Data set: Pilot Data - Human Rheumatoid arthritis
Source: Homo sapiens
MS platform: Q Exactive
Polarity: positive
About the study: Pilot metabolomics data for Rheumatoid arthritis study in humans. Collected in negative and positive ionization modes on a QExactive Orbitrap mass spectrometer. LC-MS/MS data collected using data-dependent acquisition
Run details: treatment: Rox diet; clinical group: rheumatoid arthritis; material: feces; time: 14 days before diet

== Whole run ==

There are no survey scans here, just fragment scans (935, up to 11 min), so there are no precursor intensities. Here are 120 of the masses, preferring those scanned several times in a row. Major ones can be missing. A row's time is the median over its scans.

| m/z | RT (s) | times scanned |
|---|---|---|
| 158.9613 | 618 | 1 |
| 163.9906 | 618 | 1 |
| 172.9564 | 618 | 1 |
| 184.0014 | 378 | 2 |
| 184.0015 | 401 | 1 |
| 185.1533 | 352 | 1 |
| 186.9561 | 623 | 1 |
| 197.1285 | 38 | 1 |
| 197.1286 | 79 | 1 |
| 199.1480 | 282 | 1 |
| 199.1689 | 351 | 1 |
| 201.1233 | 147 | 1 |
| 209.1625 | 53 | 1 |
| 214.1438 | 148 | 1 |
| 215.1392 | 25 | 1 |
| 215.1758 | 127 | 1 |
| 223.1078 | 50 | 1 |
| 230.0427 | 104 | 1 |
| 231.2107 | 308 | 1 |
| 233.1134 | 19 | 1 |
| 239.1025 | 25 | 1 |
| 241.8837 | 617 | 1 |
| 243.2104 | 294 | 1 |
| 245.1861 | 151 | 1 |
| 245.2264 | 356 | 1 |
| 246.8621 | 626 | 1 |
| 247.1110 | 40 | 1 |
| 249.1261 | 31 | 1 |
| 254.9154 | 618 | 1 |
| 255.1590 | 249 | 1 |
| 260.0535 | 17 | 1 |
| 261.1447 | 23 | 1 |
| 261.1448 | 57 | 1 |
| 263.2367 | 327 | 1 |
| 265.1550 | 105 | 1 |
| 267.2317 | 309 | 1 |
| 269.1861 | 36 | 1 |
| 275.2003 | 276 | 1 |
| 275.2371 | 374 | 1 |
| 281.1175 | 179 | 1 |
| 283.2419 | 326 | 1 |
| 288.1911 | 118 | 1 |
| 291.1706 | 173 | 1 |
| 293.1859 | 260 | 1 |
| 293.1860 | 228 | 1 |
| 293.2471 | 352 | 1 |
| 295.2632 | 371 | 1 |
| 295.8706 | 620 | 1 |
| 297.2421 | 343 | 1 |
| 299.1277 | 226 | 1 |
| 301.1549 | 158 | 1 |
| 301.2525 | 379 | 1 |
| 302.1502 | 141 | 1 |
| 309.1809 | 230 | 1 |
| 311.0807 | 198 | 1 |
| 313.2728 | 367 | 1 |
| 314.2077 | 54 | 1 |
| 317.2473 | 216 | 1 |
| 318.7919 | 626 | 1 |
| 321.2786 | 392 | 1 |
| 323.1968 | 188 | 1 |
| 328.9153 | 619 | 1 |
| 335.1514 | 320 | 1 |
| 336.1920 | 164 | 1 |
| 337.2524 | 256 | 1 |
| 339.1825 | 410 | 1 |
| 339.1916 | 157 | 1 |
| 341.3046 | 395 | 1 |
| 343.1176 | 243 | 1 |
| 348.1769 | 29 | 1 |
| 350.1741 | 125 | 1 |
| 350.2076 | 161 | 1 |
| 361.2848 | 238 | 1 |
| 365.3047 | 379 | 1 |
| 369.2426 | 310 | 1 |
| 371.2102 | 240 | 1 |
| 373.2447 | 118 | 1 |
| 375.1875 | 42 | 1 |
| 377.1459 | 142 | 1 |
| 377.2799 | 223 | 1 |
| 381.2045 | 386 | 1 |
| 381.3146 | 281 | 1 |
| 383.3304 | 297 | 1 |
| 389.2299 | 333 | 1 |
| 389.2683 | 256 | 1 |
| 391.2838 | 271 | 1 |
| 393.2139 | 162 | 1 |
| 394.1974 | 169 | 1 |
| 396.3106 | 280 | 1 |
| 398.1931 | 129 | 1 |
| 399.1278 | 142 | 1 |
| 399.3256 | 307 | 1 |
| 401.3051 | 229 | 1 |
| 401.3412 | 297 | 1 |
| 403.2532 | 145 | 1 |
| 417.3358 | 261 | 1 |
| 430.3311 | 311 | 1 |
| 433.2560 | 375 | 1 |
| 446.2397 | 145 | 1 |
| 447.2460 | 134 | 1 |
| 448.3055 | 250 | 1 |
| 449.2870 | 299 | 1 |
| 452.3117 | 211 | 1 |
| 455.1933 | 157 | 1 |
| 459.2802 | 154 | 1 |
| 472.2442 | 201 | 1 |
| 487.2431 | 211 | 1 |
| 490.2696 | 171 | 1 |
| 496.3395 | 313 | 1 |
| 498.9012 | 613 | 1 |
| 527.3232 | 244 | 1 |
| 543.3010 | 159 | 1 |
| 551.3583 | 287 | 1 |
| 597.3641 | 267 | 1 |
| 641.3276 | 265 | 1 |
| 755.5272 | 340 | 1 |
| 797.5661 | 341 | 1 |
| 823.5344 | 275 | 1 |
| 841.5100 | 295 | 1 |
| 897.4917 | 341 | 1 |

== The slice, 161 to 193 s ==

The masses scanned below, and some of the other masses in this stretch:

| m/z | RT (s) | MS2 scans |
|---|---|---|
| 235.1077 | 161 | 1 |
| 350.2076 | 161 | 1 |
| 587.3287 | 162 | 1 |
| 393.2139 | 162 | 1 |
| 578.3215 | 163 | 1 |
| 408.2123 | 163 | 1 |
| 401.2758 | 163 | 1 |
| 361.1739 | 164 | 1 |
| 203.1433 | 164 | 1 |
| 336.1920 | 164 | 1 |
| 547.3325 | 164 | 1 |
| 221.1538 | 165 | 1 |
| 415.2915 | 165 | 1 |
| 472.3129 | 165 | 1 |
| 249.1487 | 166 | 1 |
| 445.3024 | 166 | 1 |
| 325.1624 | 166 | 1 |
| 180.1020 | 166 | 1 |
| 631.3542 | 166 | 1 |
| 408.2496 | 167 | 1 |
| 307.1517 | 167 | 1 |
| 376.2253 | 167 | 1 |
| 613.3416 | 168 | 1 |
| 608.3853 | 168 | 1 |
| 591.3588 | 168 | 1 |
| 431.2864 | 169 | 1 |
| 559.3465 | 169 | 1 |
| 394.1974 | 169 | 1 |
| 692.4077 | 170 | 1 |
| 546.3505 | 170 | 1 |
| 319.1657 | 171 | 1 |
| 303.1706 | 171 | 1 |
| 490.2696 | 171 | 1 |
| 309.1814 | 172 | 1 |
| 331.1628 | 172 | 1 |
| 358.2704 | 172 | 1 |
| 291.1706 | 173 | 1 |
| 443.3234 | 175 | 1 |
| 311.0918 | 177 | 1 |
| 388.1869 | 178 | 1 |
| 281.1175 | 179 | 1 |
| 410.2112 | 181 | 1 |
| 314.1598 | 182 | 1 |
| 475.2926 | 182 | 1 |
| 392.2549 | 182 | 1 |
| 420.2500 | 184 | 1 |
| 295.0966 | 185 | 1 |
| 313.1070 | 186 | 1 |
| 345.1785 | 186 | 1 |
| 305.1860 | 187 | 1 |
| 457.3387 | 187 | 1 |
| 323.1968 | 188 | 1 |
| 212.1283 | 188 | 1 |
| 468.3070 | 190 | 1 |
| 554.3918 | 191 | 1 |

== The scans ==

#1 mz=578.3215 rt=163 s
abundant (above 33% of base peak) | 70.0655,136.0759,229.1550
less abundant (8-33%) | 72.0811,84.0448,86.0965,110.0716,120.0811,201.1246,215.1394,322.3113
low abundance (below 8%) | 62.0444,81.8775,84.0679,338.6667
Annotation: Ion C28H44N5O8+, likely [M+H]+ of C28H43N5O8; structure open. (p = 0.81).
Peak assignments:
  322.3113: C21H40NO+
  229.1550: C11H21N2O3+
  215.1394: C10H19N2O3+
  136.0759: C8H10NO+
  120.0811: C8H10N+
  110.0716: C5H8N3+
  86.0965: C5H12N+
  84.0448: C4H6NO+
  72.0811: C4H10N+
  70.0655: C4H8N+

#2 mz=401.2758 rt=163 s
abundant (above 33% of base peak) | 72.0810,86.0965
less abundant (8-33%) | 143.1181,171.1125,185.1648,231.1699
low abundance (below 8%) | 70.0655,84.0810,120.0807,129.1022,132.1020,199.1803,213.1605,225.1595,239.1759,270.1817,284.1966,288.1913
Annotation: Ion C19H37N4O5+, likely [M+H]+ of C19H36N4O5; structure open. (p = 0.98). Class: Polypeptides.
Peak assignments:
  288.1913: C13H26N3O4+
  284.1966: C14H26N3O3+
  270.1817: C13H24N3O3+
  231.1699: C11H23N2O3+
  225.1595: C12H21N2O2+
  213.1605: C11H21N2O2+
  185.1648: C10H21N2O+
  171.1125: C8H15N2O2+
  143.1181: C7H15N2O+
  132.1020: C6H14NO2+
  129.1022: C6H13N2O+
  86.0965: C5H12N+
  72.0810: C4H10N+
  70.0655: C4H8N+

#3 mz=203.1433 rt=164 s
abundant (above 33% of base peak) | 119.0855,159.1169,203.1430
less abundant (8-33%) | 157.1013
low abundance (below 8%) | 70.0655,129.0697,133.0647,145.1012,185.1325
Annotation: The ion is C14H19O+. (p = 0.99).
Peak assignments:
  203.1430: C14H19O+ (precursor)
  185.1325: C14H17+
  159.1169: C12H15+
  157.1013: C12H13+
  119.0855: C9H11+

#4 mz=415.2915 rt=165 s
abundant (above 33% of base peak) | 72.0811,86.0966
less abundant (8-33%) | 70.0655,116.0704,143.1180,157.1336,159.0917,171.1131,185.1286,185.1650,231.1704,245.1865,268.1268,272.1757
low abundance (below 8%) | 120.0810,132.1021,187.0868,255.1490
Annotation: Ion C20H39N4O5+, likely [M+H]+ of C20H38N4O5; structure open. (p = 0.91).
Peak assignments:
  245.1865: C12H25N2O3+
  231.1704: C11H23N2O3+
  187.0868: C11H11N2O+
  185.1650: C10H21N2O+
  185.1286: C9H17N2O2+
  171.1131: C8H15N2O2+
  159.0917: C10H11N2+
  157.1336: C8H17N2O+
  143.1180: C7H15N2O+
  132.1021: C6H14NO2+
  120.0810: C8H10N+
  116.0704: C5H10NO2+
  86.0966: C5H12N+
  72.0811: C4H10N+
  70.0655: C4H8N+
Structure candidates for C20H38N4O5 [M+H]+, most likely first:
  CCC(C)C(NC(=O)C(NC(=O)C(NC(=O)C(C)N)C(C)CC)C(C)C)C(=O)O (in silico), p=0.07
  CCC(C)C(NC(=O)C(C)N)C(=O)NC(C(=O)NC(CC(C)C)C(=O)O)C(C)C (in silico), p=0.03
  something else, p=0.90

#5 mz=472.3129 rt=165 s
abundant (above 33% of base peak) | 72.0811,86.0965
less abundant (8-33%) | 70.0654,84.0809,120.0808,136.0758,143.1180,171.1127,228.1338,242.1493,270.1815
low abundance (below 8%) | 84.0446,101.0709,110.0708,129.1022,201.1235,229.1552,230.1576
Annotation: The ion is C22H42N5O6+. This ion alone may not settle the call. (p = 0.94).
Peak assignments:
  270.1815: C13H24N3O3+
  242.1493: C11H20N3O3+
  229.1552: C11H21N2O3+
  228.1338: C10H18N3O3+
  201.1235: C9H17N2O3+
  171.1127: C8H15N2O2+
  143.1180: C7H15N2O+
  136.0758: C8H10NO+
  129.1022: C6H13N2O+
  120.0808: C8H10N+
  110.0708: C5H8N3+
  101.0709: C4H9N2O+
  86.0965: C5H12N+
  84.0809: C5H10N+
  84.0446: C4H6NO+
  72.0811: C4H10N+
  70.0654: C4H8N+

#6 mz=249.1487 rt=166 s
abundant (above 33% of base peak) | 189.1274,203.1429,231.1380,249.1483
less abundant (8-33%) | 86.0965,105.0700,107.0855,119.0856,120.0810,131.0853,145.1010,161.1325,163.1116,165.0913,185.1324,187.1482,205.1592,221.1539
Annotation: The ion is C15H21O3+. (p = 1.00).
Peak assignments:
  249.1483: C15H21O3+ (precursor)
  231.1380: C15H19O2+
  221.1539: C14H21O2+
  205.1592: C14H21O+
  203.1429: C14H19O+
  189.1274: C13H17O+
  187.1482: C14H19+
  185.1324: C14H17+
  165.0913: C10H13O2+
  163.1116: C11H15O+
  161.1325: C12H17+
  145.1010: C11H13+
  131.0853: C10H11+
  119.0856: C9H11+
  107.0855: C8H11+
  105.0700: C8H9+

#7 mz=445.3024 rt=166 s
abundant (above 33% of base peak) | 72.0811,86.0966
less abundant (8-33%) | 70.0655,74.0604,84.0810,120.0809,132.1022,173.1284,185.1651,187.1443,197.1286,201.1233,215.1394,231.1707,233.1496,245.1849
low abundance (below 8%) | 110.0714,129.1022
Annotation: Ion C21H41N4O6+, likely [M+H]+ of C21H40N4O6; structure open. (p = 0.95).
Peak assignments:
  245.1849: C12H25N2O3+
  233.1496: C10H21N2O4+
  231.1707: C11H23N2O3+
  215.1394: C10H19N2O3+
  201.1233: C9H17N2O3+
  197.1286: C10H17N2O2+
  187.1443: C9H19N2O2+
  185.1651: C10H21N2O+
  173.1284: C8H17N2O2+
  132.1022: C6H14NO2+
  129.1022: C6H13N2O+
  120.0809: C8H10N+
  110.0714: C5H8N3+
  86.0966: C5H12N+
  84.0810: C5H10N+
  74.0604: C3H8NO+
  72.0811: C4H10N+
  70.0655: C4H8N+

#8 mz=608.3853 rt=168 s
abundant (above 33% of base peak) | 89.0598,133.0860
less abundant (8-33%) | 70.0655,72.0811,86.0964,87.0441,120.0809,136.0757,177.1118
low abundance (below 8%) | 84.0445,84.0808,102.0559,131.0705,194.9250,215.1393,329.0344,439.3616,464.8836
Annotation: The ion is C26H58NO14+. (p = 1.00).
Peak assignments:
  177.1118: C8H17O4+
  133.0860: C6H13O3+
  131.0705: C6H11O3+
  89.0598: C4H9O2+
  87.0441: C4H7O2+

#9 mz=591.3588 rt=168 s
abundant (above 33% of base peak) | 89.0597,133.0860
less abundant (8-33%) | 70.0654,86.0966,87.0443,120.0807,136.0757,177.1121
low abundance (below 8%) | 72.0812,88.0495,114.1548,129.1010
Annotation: Small ions: 136.0757 C8H10NO+, 133.0860 C6H13O3+, 120.0807 C8H10N+, 89.0597 C4H9O2+, 87.0443 C4H7O2+, 86.0966 C5H12N+, 72.0812 C4H10N+, 70.0654 C4H8N+. Formula: undetermined. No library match.

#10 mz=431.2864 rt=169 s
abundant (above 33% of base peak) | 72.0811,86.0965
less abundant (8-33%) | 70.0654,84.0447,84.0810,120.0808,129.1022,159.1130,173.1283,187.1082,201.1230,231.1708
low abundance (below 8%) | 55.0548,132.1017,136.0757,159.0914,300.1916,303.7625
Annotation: Ion C20H39N4O6+, likely [M+H]+ of C20H38N4O6; structure open. (p = 0.96).
Peak assignments:
  300.1916: C14H26N3O4+
  231.1708: C11H23N2O3+
  201.1230: C9H17N2O3+
  187.1082: C8H15N2O3+
  173.1283: C8H17N2O2+
  159.1130: C7H15N2O2+
  159.0914: C10H11N2+
  136.0757: C8H10NO+
  132.1017: C6H14NO2+
  129.1022: C6H13N2O+
  120.0808: C8H10N+
  86.0965: C5H12N+
  84.0810: C5H10N+
  84.0447: C4H6NO+
  72.0811: C4H10N+
  70.0654: C4H8N+

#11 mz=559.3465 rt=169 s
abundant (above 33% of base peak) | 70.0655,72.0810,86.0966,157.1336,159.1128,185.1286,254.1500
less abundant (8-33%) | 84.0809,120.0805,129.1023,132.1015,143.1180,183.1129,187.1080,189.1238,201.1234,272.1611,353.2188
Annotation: Ion formula probably C25H47N6O8+. This spectrum alone may not be enough to confirm it. (p = 0.56).
Peak assignments:
  272.1611: C12H22N3O4+
  254.1500: C12H20N3O3+
  201.1234: C9H17N2O3+
  189.1238: C8H17N2O3+
  187.1080: C8H15N2O3+
  185.1286: C9H17N2O2+
  183.1129: C9H15N2O2+
  159.1128: C7H15N2O2+
  157.1336: C8H17N2O+
  143.1180: C7H15N2O+
  132.1015: C6H14NO2+
  129.1023: C6H13N2O+
  120.0805: C8H10N+
  86.0966: C5H12N+
  84.0809: C5H10N+
  72.0810: C4H10N+
  70.0655: C4H8N+

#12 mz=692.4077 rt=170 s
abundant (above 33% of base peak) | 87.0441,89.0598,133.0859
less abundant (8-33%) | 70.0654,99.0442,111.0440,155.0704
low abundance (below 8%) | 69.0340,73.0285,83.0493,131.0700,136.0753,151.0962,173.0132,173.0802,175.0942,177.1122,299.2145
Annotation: Ion C30H62NO16+, likely [M+NH4]+ of C30H58O16; structure open. (p = 0.94).
Peak assignments:
  177.1122: C8H17O4+
  173.0802: C8H13O4+
  155.0704: C8H11O3+
  151.0962: C6H15O4+
  133.0859: C6H13O3+
  131.0700: C6H11O3+
  111.0440: C6H7O2+
  99.0442: C5H7O2+
  89.0598: C4H9O2+
  87.0441: C4H7O2+
  83.0493: C5H7O+
  73.0285: C3H5O2+
  69.0340: C4H5O+

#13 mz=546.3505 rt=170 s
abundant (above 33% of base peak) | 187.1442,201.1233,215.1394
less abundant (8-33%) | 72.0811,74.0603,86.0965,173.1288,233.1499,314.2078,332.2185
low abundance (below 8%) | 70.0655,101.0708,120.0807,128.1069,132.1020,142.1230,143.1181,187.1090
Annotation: Ion formula probably C25H48N5O8+. This ion alone may not settle the call. (p = 0.56).
Peak assignments:
  332.2185: C15H30N3O5+
  314.2078: C15H28N3O4+
  233.1499: C10H21N2O4+
  215.1394: C10H19N2O3+
  201.1233: C9H17N2O3+
  187.1442: C9H19N2O2+
  173.1288: C8H17N2O2+
  132.1020: C6H14NO2+
  128.1069: C7H14NO+
  101.0708: C4H9N2O+
  86.0965: C5H12N+
  74.0603: C3H8NO+
  72.0811: C4H10N+
  70.0655: C4H8N+

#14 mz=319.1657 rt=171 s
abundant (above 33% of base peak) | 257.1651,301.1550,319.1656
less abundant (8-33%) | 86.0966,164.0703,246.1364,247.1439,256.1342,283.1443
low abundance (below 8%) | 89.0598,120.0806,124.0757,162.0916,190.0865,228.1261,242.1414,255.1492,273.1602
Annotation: Ion C17H23N2O4+, likely [M+H]+ of C17H22N2O4; structure open. (p = 0.89).
Peak assignments:
  319.1656: C17H23N2O4+ (precursor)
  301.1550: C17H21N2O3+
  283.1443: C17H19N2O2+
  273.1602: C16H21N2O2+
  257.1651: C16H21N2O+
  256.1342: C16H18NO2+
  255.1492: C16H19N2O+
  247.1439: C14H19N2O2+
  246.1364: C14H18N2O2+•
  190.0865: C11H12NO2+
  164.0703: C9H10NO2+
  162.0916: C10H12NO+
  124.0757: C7H10NO+
  120.0806: C8H10N+
  86.0966: C5H12N+

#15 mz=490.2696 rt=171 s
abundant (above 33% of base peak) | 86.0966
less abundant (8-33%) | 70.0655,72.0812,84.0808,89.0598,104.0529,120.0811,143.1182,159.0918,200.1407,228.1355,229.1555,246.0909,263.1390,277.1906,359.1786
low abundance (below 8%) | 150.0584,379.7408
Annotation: Small ions: 159.0918 C10H11N2+, 143.1182 C7H15N2O+, 120.0811 C8H10N+, 89.0598 C4H9O2+, 86.0966 C5H12N+, 84.0808 C5H10N+, 72.0812 C4H10N+, 70.0655 C4H8N+. Candidate ion formulas, none certain: C29H36N3O4+ 0.39; C21H40N5O6S+ 0.09. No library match.

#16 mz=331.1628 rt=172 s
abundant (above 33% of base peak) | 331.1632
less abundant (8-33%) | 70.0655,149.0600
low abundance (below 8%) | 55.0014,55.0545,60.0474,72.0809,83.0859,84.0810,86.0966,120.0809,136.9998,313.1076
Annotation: The ion is C16H24N2NaO4+. This ion alone may not settle the call. (p = 0.95).
Peak assignments:
  331.1632: C16H24N2NaO4+ (precursor)
  149.0600: C9H9O2+
  120.0809: C8H10N+
  86.0966: C5H12N+
  84.0810: C5H10N+
  83.0859: C6H11+
  72.0809: C4H10N+
  70.0655: C4H8N+
  55.0545: C4H7+

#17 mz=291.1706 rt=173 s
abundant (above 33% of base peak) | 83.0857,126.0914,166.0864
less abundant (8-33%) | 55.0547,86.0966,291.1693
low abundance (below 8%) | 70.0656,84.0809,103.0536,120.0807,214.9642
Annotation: Ion formula probably C16H23N2O3+. (p = 0.68).
Peak assignments:
  291.1693: C16H23N2O3+ (precursor)
  166.0864: C9H12NO2+
  126.0914: C7H12NO+
  120.0807: C8H10N+
  86.0966: C5H12N+
  84.0809: C5H10N+
  83.0857: C6H11+
  70.0656: C4H8N+
  55.0547: C4H7+

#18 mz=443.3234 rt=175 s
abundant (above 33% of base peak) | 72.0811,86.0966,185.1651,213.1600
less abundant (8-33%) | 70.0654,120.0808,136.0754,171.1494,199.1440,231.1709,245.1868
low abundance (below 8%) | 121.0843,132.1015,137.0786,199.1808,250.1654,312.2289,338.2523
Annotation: Ion C22H43N4O5+, likely [M+H]+ of C22H42N4O5; structure open. (p = 0.98).
Peak assignments:
  312.2289: C16H30N3O3+
  245.1868: C12H25N2O3+
  231.1709: C11H23N2O3+
  213.1600: C11H21N2O2+
  199.1440: C10H19N2O2+
  185.1651: C10H21N2O+
  171.1494: C9H19N2O+
  136.0754: C8H10NO+
  132.1015: C6H14NO2+
  120.0808: C8H10N+
  86.0966: C5H12N+
  72.0811: C4H10N+
  70.0654: C4H8N+

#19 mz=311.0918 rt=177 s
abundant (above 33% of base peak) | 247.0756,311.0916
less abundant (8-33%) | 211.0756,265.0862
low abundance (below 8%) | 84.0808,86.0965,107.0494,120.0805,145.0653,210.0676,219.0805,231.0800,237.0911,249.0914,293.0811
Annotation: Ion C18H15O5+, likely [M+H]+ of C18H14O5; structure open. (p = 0.96).
Peak assignments:
  311.0916: C18H15O5+ (precursor)
  265.0862: C17H13O3+
  247.0756: C17H11O2+
  237.0911: C16H13O2+
  219.0805: C16H11O+
  211.0756: C14H11O2+
  107.0494: C7H7O+

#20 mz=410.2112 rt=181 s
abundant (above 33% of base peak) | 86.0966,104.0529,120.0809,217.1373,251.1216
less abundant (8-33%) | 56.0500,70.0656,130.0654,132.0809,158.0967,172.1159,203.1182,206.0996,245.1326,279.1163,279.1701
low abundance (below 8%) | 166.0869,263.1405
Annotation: [M+H]+ of C20H31N3O4S; a weak lead is Met-Leu-Phe acetate salt, CSCCC(N)C(=O)NC(CC(C)C)C(=O)NC(Cc1ccccc1)C(=O)O or something close to it. (p = 0.52).
Peak assignments:
  279.1701: C15H23N2O3+
  279.1163: C14H19N2O2S+
  251.1216: C13H19N2OS+
  217.1373: C10H21N2OS+
  206.0996: C12H16NS+
  203.1182: C12H15N2O+
  172.1159: C9H18NS+
  166.0869: C9H12NO2+
  158.0967: C11H12N+
  132.0809: C9H10N+
  130.0654: C9H8N+
  120.0809: C8H10N+
  104.0529: C4H10NS+
  86.0966: C5H12N+
  70.0656: C4H8N+
  56.0500: C3H6N+

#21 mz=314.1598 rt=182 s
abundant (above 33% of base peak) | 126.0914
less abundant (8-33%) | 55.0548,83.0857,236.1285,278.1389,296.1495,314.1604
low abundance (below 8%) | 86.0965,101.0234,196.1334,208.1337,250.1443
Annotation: The ion is C15H24NO6+. (p = 0.97).
Peak assignments:
  314.1604: C15H24NO6+ (precursor)
  296.1495: C15H22NO5+
  278.1389: C15H20NO4+
  250.1443: C14H20NO3+
  236.1285: C13H18NO3+
  196.1334: C11H18NO2+
  126.0914: C7H12NO+
  101.0234: C4H5O3+
  83.0857: C6H11+
  55.0548: C4H7+

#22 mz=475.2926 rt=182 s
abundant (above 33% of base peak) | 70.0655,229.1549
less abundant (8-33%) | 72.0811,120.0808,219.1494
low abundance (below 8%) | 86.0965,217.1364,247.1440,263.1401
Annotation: The ion is C25H39N4O5+. (p = 1.00).
Peak assignments:
  229.1549: C11H21N2O3+
  219.1494: C13H19N2O+
  120.0808: C8H10N+
  86.0965: C5H12N+
  72.0811: C4H10N+
  70.0655: C4H8N+

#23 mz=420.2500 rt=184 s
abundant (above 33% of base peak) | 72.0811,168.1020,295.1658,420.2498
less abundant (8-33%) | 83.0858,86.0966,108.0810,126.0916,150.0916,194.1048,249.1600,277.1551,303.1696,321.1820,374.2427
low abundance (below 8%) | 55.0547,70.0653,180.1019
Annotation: The ion is C22H34N3O5+. (p = 0.98).
Peak assignments:
  420.2498: C22H34N3O5+ (precursor)
  374.2427: C21H32N3O3+
  321.1820: C17H25N2O4+
  303.1696: C17H23N2O3+
  295.1658: C15H23N2O4+
  277.1551: C15H21N2O3+
  249.1600: C14H21N2O2+
  194.1048: C10H14N2O2+•
  180.1019: C10H14NO2+
  168.1020: C9H14NO2+
  150.0916: C9H12NO+
  126.0916: C7H12NO+
  108.0810: C7H10N+
  86.0966: C5H12N+
  83.0858: C6H11+
  72.0811: C4H10N+
  70.0653: C4H8N+
  55.0547: C4H7+

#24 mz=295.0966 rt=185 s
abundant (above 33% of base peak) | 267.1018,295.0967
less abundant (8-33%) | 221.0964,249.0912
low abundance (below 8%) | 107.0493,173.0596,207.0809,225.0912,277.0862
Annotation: The ion is C18H15O4+. (p = 1.00).
Peak assignments:
  295.0967: C18H15O4+ (precursor)
  277.0862: C18H13O3+
  267.1018: C17H15O3+
  249.0912: C17H13O2+
  225.0912: C15H13O2+
  221.0964: C16H13O+
  107.0493: C7H7O+

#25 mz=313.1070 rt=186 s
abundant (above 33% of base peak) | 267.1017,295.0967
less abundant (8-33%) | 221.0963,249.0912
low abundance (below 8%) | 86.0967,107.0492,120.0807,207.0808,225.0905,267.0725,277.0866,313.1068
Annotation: Ion C18H17O5+, likely [M+H]+ of C18H16O5; structure open. (p = 0.89).
Peak assignments:
  313.1068: C18H17O5+ (precursor)
  295.0967: C18H15O4+
  277.0866: C18H13O3+
  267.1017: C17H15O3+
  249.0912: C17H13O2+
  225.0905: C15H13O2+
  221.0963: C16H13O+
  207.0808: C15H11O+

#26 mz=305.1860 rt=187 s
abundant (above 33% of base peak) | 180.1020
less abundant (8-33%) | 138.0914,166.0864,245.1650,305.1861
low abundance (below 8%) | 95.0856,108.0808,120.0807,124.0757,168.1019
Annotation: The ion is C17H25N2O3+. (p = 0.98).
Peak assignments:
  305.1861: C17H25N2O3+ (precursor)
  245.1650: C15H21N2O+
  180.1020: C10H14NO2+
  168.1019: C9H14NO2+
  166.0864: C9H12NO2+
  138.0914: C8H12NO+
  124.0757: C7H10NO+
  108.0808: C7H10N+
  95.0856: C7H11+

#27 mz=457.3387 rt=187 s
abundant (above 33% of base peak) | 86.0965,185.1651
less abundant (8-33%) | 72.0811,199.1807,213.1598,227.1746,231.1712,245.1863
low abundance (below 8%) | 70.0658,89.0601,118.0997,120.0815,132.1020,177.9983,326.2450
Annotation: Ion C23H45N4O5+, likely [M+H]+ of C23H44N4O5; structure open. (p = 0.99).
Peak assignments:
  245.1863: C12H25N2O3+
  231.1712: C11H23N2O3+
  227.1746: C12H23N2O2+
  213.1598: C11H21N2O2+
  199.1807: C11H23N2O+
  185.1651: C10H21N2O+
  86.0965: C5H12N+
  72.0811: C4H10N+
  70.0658: C4H8N+

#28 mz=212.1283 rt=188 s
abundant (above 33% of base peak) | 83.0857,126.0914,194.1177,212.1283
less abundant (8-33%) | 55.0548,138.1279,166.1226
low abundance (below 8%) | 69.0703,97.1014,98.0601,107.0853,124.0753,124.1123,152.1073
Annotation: Ion C11H18NO3+, likely [M+H]+ of C11H17NO3; structure open. (p = 0.86).
Peak assignments:
  212.1283: C11H18NO3+ (precursor)
  194.1177: C11H16NO2+
  166.1226: C10H16NO+
  152.1073: C9H14NO+
  138.1279: C9H16N+
  126.0914: C7H12NO+
  124.1123: C8H14N+
  98.0601: C5H8NO+
  97.1014: C7H13+
  83.0857: C6H11+
  55.0548: C4H7+

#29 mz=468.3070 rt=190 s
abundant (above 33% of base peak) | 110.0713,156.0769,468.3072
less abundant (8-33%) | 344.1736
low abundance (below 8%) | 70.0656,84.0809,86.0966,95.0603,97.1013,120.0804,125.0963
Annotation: Ion C24H42N3O6+, likely [M+H]+ of C24H41N3O6; structure open. (p = 0.94).
Peak assignments:
  468.3072: C24H42N3O6+ (precursor)
  156.0769: C6H10N3O2+
  110.0713: C5H8N3+
  86.0966: C5H12N+
  70.0656: C4H8N+

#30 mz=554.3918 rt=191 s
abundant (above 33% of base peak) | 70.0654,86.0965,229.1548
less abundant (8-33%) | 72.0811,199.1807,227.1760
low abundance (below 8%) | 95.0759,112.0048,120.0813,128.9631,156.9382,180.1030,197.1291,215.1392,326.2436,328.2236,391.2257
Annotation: Ion C28H52N5O6+, likely [M+H]+ of C28H51N5O6; structure open. (p = 0.94). Class: Polypeptides.
Peak assignments:
  328.2236: C16H30N3O4+
  229.1548: C11H21N2O3+
  227.1760: C12H23N2O2+
  215.1392: C10H19N2O3+
  199.1807: C11H23N2O+
  197.1291: C10H17N2O2+
  120.0813: C8H10N+
  86.0965: C5H12N+
  72.0811: C4H10N+
  70.0654: C4H8N+

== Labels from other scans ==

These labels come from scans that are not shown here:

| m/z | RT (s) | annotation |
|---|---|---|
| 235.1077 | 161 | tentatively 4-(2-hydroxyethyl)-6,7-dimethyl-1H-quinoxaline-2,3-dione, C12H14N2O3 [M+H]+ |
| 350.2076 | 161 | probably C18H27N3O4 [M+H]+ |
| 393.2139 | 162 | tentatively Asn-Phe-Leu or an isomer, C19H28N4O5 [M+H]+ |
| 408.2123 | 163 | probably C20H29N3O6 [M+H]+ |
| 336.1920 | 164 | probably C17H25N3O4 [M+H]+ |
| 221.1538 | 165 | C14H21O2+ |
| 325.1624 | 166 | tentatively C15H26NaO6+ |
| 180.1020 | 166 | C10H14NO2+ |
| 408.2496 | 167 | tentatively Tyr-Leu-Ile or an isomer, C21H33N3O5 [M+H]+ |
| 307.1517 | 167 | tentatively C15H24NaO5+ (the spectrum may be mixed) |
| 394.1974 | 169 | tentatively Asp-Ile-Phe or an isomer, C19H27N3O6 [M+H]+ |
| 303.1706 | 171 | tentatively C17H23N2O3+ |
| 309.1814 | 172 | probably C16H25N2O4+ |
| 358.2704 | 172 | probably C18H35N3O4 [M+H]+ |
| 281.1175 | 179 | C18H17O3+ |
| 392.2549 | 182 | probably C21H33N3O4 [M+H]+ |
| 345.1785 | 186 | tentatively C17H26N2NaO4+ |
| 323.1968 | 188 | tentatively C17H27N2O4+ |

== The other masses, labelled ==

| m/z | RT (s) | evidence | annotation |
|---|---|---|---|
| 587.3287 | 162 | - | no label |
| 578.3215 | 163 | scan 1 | probably C28H43N5O8 [M+H]+ |
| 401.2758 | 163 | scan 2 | probably C19H36N4O5 [M+H]+ |
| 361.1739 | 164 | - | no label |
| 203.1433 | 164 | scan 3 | C14H19O+ |
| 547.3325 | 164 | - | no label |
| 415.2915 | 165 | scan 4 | probably C20H38N4O5 [M+H]+ |
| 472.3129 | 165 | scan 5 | probably C22H42N5O6+ |
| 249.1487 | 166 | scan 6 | C15H21O3+ |
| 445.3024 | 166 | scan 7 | probably C21H40N4O6 [M+H]+ |
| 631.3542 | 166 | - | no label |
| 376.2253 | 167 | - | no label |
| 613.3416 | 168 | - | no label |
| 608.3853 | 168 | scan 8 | C26H58NO14+ |
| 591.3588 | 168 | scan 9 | no label |
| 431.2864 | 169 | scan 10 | probably C20H38N4O6 [M+H]+ |
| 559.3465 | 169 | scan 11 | tentatively C25H47N6O8+ |
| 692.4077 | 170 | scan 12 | probably C30H58O16 [M+NH4]+ |
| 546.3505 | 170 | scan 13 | tentatively C25H48N5O8+ |
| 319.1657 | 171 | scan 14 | probably C17H22N2O4 [M+H]+ |
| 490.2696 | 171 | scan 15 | no label |
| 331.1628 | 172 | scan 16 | probably C16H24N2NaO4+ |
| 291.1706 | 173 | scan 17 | tentatively C16H23N2O3+ |
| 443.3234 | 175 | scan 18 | probably C22H42N4O5 [M+H]+ |
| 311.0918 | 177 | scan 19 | probably C18H14O5 [M+H]+ |
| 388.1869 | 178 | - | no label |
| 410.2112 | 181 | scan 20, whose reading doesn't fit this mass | no label |
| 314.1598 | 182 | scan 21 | C15H24NO6+ |
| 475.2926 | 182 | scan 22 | C25H39N4O5+ |
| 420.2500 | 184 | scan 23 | C22H34N3O5+ |
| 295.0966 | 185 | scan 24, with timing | probably [M+H-H2O]+ of the molecule that gives 313.1070 (C18H16O5) |
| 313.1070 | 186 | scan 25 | probably C18H16O5 [M+H]+ |
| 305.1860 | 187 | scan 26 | C17H25N2O3+ |
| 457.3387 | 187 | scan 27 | probably C23H44N4O5 [M+H]+ |
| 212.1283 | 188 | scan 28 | probably C11H17NO3 [M+H]+ |
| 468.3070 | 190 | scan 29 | probably C24H41N3O6 [M+H]+ |
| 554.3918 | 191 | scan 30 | probably C28H51N5O6 [M+H]+ |

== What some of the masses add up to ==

- At 186 s, 2 masses probably come from one molecule, C18H16O5: 313.1070 [M+H]+ and 295.0966 [M+H-H2O]+.